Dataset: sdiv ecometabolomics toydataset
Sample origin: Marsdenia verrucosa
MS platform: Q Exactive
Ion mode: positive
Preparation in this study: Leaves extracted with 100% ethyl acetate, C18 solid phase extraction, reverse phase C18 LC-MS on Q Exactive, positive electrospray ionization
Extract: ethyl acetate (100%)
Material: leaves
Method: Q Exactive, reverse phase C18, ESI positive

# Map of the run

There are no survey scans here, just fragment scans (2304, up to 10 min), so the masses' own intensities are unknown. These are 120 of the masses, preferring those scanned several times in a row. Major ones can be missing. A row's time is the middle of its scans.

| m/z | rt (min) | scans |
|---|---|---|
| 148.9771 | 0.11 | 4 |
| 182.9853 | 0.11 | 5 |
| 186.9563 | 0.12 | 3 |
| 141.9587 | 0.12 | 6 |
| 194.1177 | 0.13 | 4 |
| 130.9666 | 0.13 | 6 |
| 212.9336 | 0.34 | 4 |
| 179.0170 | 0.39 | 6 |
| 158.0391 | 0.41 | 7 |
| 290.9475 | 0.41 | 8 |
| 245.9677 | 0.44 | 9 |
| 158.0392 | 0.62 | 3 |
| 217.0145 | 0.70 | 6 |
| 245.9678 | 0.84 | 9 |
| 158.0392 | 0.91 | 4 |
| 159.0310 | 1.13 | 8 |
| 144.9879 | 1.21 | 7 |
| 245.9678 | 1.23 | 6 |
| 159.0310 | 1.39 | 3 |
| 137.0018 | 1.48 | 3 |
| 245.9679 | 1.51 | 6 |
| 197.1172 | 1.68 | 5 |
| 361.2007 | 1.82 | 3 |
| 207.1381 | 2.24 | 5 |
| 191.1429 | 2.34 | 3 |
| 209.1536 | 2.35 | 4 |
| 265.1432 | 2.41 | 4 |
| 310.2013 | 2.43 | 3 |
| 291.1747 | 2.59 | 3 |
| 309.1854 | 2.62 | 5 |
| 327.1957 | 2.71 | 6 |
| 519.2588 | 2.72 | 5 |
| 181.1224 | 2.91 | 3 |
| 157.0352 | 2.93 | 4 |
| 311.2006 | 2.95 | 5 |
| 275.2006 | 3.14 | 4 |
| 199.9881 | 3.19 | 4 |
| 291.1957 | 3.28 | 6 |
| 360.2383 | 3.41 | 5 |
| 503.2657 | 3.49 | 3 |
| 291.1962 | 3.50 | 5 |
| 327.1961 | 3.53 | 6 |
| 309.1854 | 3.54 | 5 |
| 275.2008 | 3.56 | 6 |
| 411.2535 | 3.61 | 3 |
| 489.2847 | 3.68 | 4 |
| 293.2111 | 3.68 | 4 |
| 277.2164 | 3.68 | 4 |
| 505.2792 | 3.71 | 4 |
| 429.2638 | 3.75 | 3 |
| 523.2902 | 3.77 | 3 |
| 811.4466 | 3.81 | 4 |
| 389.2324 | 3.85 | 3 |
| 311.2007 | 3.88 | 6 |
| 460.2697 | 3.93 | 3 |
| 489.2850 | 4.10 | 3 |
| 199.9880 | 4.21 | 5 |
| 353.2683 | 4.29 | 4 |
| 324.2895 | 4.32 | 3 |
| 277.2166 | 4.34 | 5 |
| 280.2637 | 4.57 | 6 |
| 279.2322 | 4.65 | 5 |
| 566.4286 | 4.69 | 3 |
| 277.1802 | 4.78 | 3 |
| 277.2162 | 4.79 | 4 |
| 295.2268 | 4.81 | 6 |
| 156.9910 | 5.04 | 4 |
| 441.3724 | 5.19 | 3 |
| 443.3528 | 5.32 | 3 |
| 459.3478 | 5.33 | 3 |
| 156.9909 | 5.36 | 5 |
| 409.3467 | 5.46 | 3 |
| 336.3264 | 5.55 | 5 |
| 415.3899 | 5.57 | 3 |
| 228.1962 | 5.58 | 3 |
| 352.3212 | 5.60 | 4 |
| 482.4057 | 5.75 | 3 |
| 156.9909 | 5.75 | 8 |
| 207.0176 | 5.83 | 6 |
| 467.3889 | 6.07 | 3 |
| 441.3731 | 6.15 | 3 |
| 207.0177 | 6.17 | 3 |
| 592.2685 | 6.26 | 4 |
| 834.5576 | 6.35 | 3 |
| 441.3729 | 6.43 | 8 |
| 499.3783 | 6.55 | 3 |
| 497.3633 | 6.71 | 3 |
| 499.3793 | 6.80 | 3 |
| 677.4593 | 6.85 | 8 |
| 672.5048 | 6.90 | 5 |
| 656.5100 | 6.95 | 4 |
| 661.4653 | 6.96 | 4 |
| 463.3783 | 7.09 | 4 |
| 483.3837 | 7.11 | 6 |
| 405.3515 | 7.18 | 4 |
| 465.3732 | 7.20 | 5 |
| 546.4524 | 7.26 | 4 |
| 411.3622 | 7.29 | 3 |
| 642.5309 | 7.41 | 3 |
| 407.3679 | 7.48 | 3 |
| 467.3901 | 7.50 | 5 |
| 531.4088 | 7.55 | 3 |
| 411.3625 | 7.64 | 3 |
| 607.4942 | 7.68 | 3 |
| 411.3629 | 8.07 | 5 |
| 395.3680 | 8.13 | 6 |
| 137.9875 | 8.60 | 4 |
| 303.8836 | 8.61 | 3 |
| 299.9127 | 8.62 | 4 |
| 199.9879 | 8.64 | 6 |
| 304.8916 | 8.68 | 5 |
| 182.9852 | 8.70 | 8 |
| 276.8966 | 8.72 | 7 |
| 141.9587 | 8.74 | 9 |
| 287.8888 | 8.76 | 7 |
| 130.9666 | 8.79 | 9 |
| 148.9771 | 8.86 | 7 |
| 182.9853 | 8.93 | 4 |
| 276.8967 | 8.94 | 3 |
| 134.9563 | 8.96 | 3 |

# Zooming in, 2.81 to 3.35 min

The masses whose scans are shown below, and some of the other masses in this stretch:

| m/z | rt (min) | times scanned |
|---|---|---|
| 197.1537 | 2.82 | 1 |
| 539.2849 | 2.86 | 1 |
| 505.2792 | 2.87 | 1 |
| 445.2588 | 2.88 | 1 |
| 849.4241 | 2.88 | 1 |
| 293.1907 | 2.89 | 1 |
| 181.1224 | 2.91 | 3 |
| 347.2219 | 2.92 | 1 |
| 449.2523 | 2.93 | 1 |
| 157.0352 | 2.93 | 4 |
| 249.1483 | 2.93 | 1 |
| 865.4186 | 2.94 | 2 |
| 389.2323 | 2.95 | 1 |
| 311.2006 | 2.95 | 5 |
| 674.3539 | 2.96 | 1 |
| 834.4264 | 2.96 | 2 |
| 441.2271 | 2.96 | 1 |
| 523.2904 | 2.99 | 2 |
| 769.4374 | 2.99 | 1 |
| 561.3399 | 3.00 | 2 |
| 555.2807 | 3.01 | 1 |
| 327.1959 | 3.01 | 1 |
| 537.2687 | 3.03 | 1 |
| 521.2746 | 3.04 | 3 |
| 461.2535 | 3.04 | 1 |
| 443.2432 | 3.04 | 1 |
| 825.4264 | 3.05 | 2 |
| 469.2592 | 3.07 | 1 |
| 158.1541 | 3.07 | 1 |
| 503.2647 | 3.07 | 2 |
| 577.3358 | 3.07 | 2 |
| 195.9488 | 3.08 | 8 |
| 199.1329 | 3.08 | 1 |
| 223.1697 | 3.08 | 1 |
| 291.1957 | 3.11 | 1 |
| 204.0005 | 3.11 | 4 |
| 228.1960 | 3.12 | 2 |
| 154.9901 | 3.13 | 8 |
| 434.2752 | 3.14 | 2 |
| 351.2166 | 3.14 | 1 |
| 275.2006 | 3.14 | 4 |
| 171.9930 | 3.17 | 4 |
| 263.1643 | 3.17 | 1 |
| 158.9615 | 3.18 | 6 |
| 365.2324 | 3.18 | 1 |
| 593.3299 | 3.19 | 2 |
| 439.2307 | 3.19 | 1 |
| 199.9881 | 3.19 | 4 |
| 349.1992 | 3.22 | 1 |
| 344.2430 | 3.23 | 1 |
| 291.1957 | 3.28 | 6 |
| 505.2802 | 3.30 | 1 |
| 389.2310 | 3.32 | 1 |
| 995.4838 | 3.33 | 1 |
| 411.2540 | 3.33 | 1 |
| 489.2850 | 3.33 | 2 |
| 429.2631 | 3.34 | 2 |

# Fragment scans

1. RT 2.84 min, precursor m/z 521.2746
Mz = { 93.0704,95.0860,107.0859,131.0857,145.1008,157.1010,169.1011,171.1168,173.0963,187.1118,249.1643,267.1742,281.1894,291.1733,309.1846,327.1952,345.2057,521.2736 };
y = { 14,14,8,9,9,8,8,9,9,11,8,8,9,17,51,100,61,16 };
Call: Ion formula probably C28H41O9+.
Chance of each structure for C28H40O9 [M+H]+:
- CCCOC(=O)OCC(=O)C1(OC(=O)OCC)CCC2C3CCC4=CC(=O)CCC4(C)C3C(O)CC21C 5%
- CCCCOC(=O)OCC(=O)C1(OC(=O)OC)CCC2C3CCC4=CC(=O)CCC4(C)C3C(O)CC21C 4%
- C=C1C2CCC3(O)C4(C)C(OC(=O)C5(C)OC5C)CCC(C)(C(=O)OC)C4CC(OC(C)=O)C3(C2)C1O 3%
- other 88%
Peak assignments:
- 521.2736 = precursor
- 345.2057 = C21H29O4+
- 327.1952 = C21H27O3+
- 309.1846 = C21H25O2+
- 267.1742 = C19H23O+
- 249.1643 = C19H21+
- 187.1118 = C13H15O+
- 173.0963 = C12H13O+
- 171.1168 = C13H15+
- 169.1011 = C13H13+
- 157.1010 = C12H13+
- 145.1008 = C11H13+
- 131.0857 = C10H11+
- 107.0859 = C8H11+
- 95.0860 = C7H11+
- 93.0704 = C7H9+

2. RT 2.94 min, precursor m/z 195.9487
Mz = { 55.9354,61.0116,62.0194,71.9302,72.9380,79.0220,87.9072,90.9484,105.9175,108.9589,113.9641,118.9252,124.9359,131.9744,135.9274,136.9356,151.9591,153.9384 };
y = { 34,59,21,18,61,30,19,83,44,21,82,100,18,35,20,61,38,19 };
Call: Likely inorganic or metal-containing ion.

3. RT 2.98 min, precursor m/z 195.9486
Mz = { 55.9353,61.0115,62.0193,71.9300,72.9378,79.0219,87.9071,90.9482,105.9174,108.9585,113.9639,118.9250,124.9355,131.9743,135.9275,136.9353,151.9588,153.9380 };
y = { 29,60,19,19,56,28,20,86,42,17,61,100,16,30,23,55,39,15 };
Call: Likely inorganic or metal-containing ion.

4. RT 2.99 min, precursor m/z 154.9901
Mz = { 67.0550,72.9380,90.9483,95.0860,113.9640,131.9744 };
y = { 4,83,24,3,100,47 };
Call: Likely inorganic or metal-containing ion.

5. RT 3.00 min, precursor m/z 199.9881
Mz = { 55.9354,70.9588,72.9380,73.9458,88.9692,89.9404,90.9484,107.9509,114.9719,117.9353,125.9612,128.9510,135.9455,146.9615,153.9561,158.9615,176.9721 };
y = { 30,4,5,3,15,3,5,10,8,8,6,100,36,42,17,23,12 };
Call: Likely inorganic or metal-containing ion.

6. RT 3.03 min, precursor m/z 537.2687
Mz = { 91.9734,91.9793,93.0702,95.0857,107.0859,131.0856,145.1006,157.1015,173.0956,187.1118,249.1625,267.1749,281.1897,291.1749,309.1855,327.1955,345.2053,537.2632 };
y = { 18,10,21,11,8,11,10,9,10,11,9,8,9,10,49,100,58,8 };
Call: Ion formula probably C28H41O10+.
Peak assignments:
- 327.1955 = C21H27O3+
- 309.1855 = C21H25O2+
- 291.1749 = C21H23O+
- 267.1749 = C19H23O+
- 187.1118 = C13H15O+
- 157.1015 = C12H13+
- 131.0856 = C10H11+
- 107.0859 = C8H11+
- 95.0857 = C7H11+
- 93.0702 = C7H9+

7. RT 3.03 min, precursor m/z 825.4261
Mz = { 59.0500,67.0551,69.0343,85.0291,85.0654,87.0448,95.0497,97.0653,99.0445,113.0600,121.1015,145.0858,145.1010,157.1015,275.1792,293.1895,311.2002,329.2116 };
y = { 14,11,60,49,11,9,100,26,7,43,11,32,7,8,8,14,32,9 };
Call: Composition C42H65O16+; not identified further. Class: Steroids and steroid derivatives.
Peak assignments:
- 329.2116 = C21H29O3+
- 275.1792 = C21H23+
- 157.1015 = C12H13+
- 145.1010 = C11H13+
- 145.0858 = C7H13O3+
- 113.0600 = C6H9O2+
- 99.0445 = C5H7O2+
- 97.0653 = C6H9O+
- 95.0497 = C6H7O+
- 87.0448 = C4H7O2+
- 85.0654 = C5H9O+
- 85.0291 = C4H5O2+
- 69.0343 = C4H5O+
- 67.0551 = C5H7+
- 59.0500 = C3H7O+

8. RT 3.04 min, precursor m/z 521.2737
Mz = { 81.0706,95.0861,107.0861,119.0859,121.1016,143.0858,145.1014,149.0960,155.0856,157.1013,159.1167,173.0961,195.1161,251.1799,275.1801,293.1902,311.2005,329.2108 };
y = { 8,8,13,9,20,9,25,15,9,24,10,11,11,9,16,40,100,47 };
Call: Ion C28H41O9+, likely [M+H]+ of C28H40O9; structure open.
Chance of each structure for C28H40O9 [M+H]+:
- C=CC(=O)OCC(=O)C1CCC2(O)C3CCC4(O)CC(OC(C)=O)CCC4(COC(C)=O)C3CCC12C 35%
- other 65%
Peak assignments:
- 329.2108 = C21H29O3+
- 311.2005 = C21H27O2+
- 293.1902 = C21H25O+
- 275.1801 = C21H23+
- 251.1799 = C19H23+
- 173.0961 = C12H13O+
- 159.1167 = C12H15+
- 157.1013 = C12H13+
- 155.0856 = C12H11+
- 149.0960 = C10H13O+
- 145.1014 = C11H13+
- 143.0858 = C11H11+
- 119.0859 = C9H11+
- 107.0861 = C8H11+
- 95.0861 = C7H11+
- 81.0706 = C6H9+

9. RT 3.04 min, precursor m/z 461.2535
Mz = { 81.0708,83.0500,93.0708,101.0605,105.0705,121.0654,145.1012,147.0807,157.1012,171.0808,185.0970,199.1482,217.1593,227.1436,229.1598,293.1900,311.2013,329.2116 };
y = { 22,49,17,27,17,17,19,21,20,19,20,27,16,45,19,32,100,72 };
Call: Ion formula probably C26H37O7+.
Peak assignments:
- 329.2116 = C21H29O3+
- 311.2013 = C21H27O2+
- 293.1900 = C21H25O+
- 229.1598 = C16H21O+
- 227.1436 = C16H19O+
- 217.1593 = C15H21O+
- 199.1482 = C15H19+
- 185.0970 = C13H13O+
- 171.0808 = C12H11O+
- 157.1012 = C12H13+
- 147.0807 = C10H11O+
- 145.1012 = C11H13+
- 121.0654 = C8H9O+
- 105.0705 = C8H9+
- 101.0605 = C5H9O2+
- 93.0708 = C7H9+
- 83.0500 = C5H7O+
- 81.0708 = C6H9+

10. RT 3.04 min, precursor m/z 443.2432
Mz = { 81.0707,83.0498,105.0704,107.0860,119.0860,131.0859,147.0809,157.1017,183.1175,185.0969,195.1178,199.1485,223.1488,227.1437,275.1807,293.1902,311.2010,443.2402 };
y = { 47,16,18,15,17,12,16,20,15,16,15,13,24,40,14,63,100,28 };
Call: Composition C26H35O6+; not identified further.
Peak assignments:
- 443.2402 = precursor
- 311.2010 = C21H27O2+
- 293.1902 = C21H25O+
- 275.1807 = C21H23+
- 227.1437 = C16H19O+
- 223.1488 = C17H19+
- 199.1485 = C15H19+
- 195.1178 = C15H15+
- 185.0969 = C13H13O+
- 183.1175 = C14H15+
- 157.1017 = C12H13+
- 147.0809 = C10H11O+
- 131.0859 = C10H11+
- 119.0860 = C9H11+
- 107.0860 = C8H11+
- 105.0704 = C8H9+
- 83.0498 = C5H7O+
- 81.0707 = C6H9+

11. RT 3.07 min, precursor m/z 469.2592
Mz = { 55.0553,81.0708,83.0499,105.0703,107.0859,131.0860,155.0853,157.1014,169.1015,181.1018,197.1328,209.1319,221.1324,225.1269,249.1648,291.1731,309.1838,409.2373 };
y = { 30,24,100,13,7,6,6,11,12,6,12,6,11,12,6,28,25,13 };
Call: Composition C28H37O6+; not identified further.
Peak assignments:
- 409.2373 = C26H33O4+ (C2H4O2 lost)
- 249.1648 = C19H21+
- 221.1324 = C17H17+
- 197.1328 = C15H17+
- 181.1018 = C14H13+
- 169.1015 = C13H13+
- 157.1014 = C12H13+
- 155.0853 = C12H11+
- 131.0860 = C10H11+
- 107.0859 = C8H11+
- 105.0703 = C8H9+
- 83.0499 = C5H7O+
- 81.0708 = C6H9+
- 55.0553 = C4H7+

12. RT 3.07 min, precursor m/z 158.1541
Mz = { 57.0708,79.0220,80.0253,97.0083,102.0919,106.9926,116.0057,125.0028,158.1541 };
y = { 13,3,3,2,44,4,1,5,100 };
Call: Ion C9H20NO+, likely [M+H]+ of C9H19NO; structure open.
Peak assignments:
- 158.1541 = precursor
- 102.0919 = C5H12NO+ (C4H8 lost)
- 57.0708 = C4H9+

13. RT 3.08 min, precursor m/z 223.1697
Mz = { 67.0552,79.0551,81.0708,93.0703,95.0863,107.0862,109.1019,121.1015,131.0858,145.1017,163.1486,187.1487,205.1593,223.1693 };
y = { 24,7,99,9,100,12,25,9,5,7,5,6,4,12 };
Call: Composition C14H23O2+; not identified further.
Peak assignments:
- 223.1693 = precursor
- 205.1593 = C14H21O+ (H2O lost)
- 187.1487 = C14H19+ (2 H2O lost)
- 163.1486 = C12H19+ (C2H4O2 lost)
- 145.1017 = C11H13+
- 109.1019 = C8H13+
- 107.0862 = C8H11+
- 95.0863 = C7H11+
- 93.0703 = C7H9+
- 81.0708 = C6H9+
- 79.0551 = C6H7+
- 67.0552 = C5H7+

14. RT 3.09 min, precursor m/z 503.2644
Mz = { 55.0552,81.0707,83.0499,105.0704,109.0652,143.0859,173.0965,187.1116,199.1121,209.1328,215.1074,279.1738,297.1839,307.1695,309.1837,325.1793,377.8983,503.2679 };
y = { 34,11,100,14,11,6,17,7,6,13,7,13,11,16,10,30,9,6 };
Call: Appears at about the same time as scan 8, and together they fit one molecule, C28H40O9, as [M+H]+ there and [M+H-H2O]+ here. So this ion is probably C28H39O8+.
Peak assignments:
- 503.2679 = precursor
- 307.1695 = C21H23O2+
- 215.1074 = C14H15O2+
- 209.1328 = C16H17+
- 199.1121 = C14H15O+
- 187.1116 = C13H15O+
- 173.0965 = C12H13O+
- 143.0859 = C11H11+
- 109.0652 = C7H9O+
- 105.0704 = C8H9+
- 83.0499 = C5H7O+
- 81.0707 = C6H9+
- 55.0552 = C4H7+

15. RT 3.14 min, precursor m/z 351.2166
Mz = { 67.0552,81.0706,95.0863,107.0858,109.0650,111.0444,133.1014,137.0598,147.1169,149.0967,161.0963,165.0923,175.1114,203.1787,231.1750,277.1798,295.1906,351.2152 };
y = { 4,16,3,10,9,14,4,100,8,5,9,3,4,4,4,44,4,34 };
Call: Composition C20H31O5+; not identified further.
Peak assignments:
- 351.2152 = precursor
- 295.1906 = C17H27O4+ (C3H4O lost)
- 277.1798 = C17H25O3+ (C3H6O2 lost)
- 231.1750 = C16H23O+
- 161.0963 = C11H13O+
- 149.0967 = C10H13O+
- 147.1169 = C11H15+
- 137.0598 = C8H9O2+
- 111.0444 = C6H7O2+
- 109.0650 = C7H9O+
- 107.0858 = C8H11+
- 81.0706 = C6H9+
- 67.0552 = C5H7+

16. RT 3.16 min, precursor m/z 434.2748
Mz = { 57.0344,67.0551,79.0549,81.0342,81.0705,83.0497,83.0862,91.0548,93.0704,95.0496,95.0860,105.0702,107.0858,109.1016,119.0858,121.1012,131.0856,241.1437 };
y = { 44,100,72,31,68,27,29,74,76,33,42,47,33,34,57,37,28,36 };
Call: Ion formula probably C21H40NO8+. Another ion of the same compound would help confirm this.
Peak assignments:
- 241.1437 = C13H21O4+
- 131.0856 = C10H11+
- 119.0858 = C9H11+
- 109.1016 = C8H13+
- 107.0858 = C8H11+
- 105.0702 = C8H9+
- 95.0860 = C7H11+
- 95.0496 = C6H7O+
- 93.0704 = C7H9+
- 91.0548 = C7H7+
- 83.0862 = C6H11+
- 83.0497 = C5H7O+
- 81.0705 = C6H9+
- 81.0342 = C5H5O+
- 79.0549 = C6H7+
- 67.0551 = C5H7+
- 57.0344 = C3H5O+

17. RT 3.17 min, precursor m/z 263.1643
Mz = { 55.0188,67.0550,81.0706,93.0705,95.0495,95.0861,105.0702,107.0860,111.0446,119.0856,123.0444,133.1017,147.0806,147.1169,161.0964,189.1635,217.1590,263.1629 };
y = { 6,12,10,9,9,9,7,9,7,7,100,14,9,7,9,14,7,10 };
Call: Composition C16H23O3+; not identified further.
Peak assignments:
- 263.1629 = precursor
- 217.1590 = C15H21O+ (CH2O2 lost)
- 189.1635 = C14H21+ (C2H2O3 lost)
- 161.0964 = C11H13O+
- 147.1169 = C11H15+
- 147.0806 = C10H11O+
- 123.0444 = C7H7O2+
- 119.0856 = C9H11+
- 111.0446 = C6H7O2+
- 107.0860 = C8H11+
- 105.0702 = C8H9+
- 95.0861 = C7H11+
- 95.0495 = C6H7O+
- 93.0705 = C7H9+
- 81.0706 = C6H9+
- 67.0550 = C5H7+
- 55.0188 = C3H3O+

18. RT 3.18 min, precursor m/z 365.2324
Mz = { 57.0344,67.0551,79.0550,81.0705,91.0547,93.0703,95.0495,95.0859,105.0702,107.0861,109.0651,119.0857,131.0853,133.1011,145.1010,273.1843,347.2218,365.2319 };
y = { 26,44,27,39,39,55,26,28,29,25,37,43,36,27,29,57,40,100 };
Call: Composition C21H33O5+; not identified further.
Peak assignments:
- 365.2319 = precursor
- 347.2218 = C21H31O4+ (H2O lost)
- 145.1010 = C11H13+
- 131.0853 = C10H11+
- 119.0857 = C9H11+
- 109.0651 = C7H9O+
- 107.0861 = C8H11+
- 105.0702 = C8H9+
- 95.0859 = C7H11+
- 95.0495 = C6H7O+
- 93.0703 = C7H9+
- 91.0547 = C7H7+
- 81.0705 = C6H9+
- 79.0550 = C6H7+
- 67.0551 = C5H7+
- 57.0344 = C3H5O+

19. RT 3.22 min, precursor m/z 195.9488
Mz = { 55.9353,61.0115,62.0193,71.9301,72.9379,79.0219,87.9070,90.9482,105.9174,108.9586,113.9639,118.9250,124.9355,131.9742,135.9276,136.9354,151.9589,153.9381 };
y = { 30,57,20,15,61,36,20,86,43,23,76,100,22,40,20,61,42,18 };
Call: Likely inorganic or metal-containing ion.

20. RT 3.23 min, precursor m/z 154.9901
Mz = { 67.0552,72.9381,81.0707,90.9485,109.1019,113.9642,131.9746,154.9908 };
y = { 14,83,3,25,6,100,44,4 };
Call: Likely inorganic or metal-containing ion.

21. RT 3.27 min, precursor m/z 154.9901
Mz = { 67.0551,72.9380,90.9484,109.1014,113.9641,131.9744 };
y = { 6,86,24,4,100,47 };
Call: Likely inorganic or metal-containing ion.

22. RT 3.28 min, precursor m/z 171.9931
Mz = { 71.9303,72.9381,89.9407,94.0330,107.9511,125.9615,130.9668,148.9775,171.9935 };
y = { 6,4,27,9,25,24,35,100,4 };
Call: Likely inorganic or metal-containing ion.

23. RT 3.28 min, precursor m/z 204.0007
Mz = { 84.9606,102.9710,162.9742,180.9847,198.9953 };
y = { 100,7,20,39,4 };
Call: Likely inorganic or metal-containing ion.

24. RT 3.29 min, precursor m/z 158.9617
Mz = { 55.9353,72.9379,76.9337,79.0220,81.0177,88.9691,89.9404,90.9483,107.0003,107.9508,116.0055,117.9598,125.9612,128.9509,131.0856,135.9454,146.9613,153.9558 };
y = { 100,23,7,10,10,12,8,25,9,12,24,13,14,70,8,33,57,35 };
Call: Likely salt cluster ion.

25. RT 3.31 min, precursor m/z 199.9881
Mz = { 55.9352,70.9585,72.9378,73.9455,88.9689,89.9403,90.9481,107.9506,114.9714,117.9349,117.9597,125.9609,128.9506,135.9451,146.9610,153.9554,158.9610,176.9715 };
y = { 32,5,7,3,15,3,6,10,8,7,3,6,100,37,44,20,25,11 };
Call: Likely inorganic or metal-containing ion.

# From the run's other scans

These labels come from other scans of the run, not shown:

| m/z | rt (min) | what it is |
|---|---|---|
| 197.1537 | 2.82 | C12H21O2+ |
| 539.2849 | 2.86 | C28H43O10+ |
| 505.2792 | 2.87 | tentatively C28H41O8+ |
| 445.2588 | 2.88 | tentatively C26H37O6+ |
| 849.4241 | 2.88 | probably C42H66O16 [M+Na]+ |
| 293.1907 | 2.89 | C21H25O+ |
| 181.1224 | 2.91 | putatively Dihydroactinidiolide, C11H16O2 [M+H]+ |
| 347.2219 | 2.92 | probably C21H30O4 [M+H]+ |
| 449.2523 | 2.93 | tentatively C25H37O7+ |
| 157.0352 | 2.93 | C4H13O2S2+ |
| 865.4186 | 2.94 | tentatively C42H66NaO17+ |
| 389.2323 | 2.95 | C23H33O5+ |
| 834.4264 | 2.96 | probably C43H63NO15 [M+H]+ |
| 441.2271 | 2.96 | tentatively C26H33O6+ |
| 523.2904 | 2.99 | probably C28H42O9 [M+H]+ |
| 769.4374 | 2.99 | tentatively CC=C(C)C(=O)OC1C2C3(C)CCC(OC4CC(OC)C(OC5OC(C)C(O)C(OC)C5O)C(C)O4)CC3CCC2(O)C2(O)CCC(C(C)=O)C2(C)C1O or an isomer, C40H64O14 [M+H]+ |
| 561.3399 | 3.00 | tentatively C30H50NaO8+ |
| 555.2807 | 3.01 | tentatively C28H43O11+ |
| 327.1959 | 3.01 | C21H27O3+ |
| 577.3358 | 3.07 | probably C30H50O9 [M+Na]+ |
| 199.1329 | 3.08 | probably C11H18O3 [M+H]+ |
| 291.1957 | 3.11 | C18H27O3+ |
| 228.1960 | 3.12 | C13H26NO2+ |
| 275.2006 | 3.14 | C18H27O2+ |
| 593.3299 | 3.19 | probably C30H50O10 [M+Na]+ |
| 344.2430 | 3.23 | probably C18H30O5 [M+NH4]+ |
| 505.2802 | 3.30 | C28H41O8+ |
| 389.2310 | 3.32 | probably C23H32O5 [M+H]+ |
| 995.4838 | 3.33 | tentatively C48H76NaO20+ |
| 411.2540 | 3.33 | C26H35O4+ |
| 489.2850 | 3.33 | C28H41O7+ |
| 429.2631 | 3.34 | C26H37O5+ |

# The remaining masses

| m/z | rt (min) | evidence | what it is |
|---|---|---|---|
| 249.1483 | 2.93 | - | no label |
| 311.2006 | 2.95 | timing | probably [M+H-2H2O]+ of the molecule that gives 347.2219 (C21H30O4) |
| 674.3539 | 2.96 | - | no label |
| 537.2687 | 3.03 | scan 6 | tentatively C28H41O10+ |
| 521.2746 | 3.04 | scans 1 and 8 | probably C28H40O9 [M+H]+ |
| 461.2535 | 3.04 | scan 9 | tentatively C26H37O7+ |
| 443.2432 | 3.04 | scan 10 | C26H35O6+ |
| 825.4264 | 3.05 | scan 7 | C42H65O16+ |
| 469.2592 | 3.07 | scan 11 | C28H37O6+ |
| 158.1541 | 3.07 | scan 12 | probably C9H19NO [M+H]+ |
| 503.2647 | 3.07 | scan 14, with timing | probably [M+H-H2O]+ of the molecule that gives 521.2746 (C28H40O9) |
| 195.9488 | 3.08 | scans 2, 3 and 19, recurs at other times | probably an inorganic or metal-containing ion (perhaps background, or a peak's tail) |
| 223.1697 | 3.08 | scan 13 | C14H23O2+ |
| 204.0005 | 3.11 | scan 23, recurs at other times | probably an inorganic or metal-containing ion (perhaps background, or a peak's tail) |
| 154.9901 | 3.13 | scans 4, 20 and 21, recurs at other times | probably an inorganic or metal-containing ion (perhaps background, or a peak's tail) |
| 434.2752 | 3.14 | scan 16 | tentatively C21H40NO8+ |
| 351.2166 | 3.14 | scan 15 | C20H31O5+ |
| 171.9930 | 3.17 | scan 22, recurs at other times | probably an inorganic or metal-containing ion (perhaps background, or a peak's tail) |
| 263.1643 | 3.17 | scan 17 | C16H23O3+ |
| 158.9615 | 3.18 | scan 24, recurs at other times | probably a salt cluster ion (perhaps background, or a peak's tail) |
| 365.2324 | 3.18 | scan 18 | C21H33O5+ |
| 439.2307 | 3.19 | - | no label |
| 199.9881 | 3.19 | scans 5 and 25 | probably an inorganic or metal-containing ion |
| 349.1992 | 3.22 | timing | probably [M+Na]+ of the molecule that gives 344.2430 (C18H30O5) |
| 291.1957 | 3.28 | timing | probably [M+H-2H2O]+ of the molecule that gives 344.2430 (C18H30O5) |

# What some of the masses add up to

- At 2.92 min, 2 masses probably come from one molecule, C21H30O4: 347.2219 [M+H]+ and 311.2006 [M+H-2H2O]+.
- At 3.04 min, 2 masses probably come from one molecule, C28H40O9: 521.2746 [M+H]+ and 503.2647 [M+H-H2O]+.
- At 3.23 min, 3 masses probably come from one molecule, C18H30O5: 344.2430 [M+NH4]+, 349.1992 [M+Na]+ and 291.1957 [M+H-2H2O]+.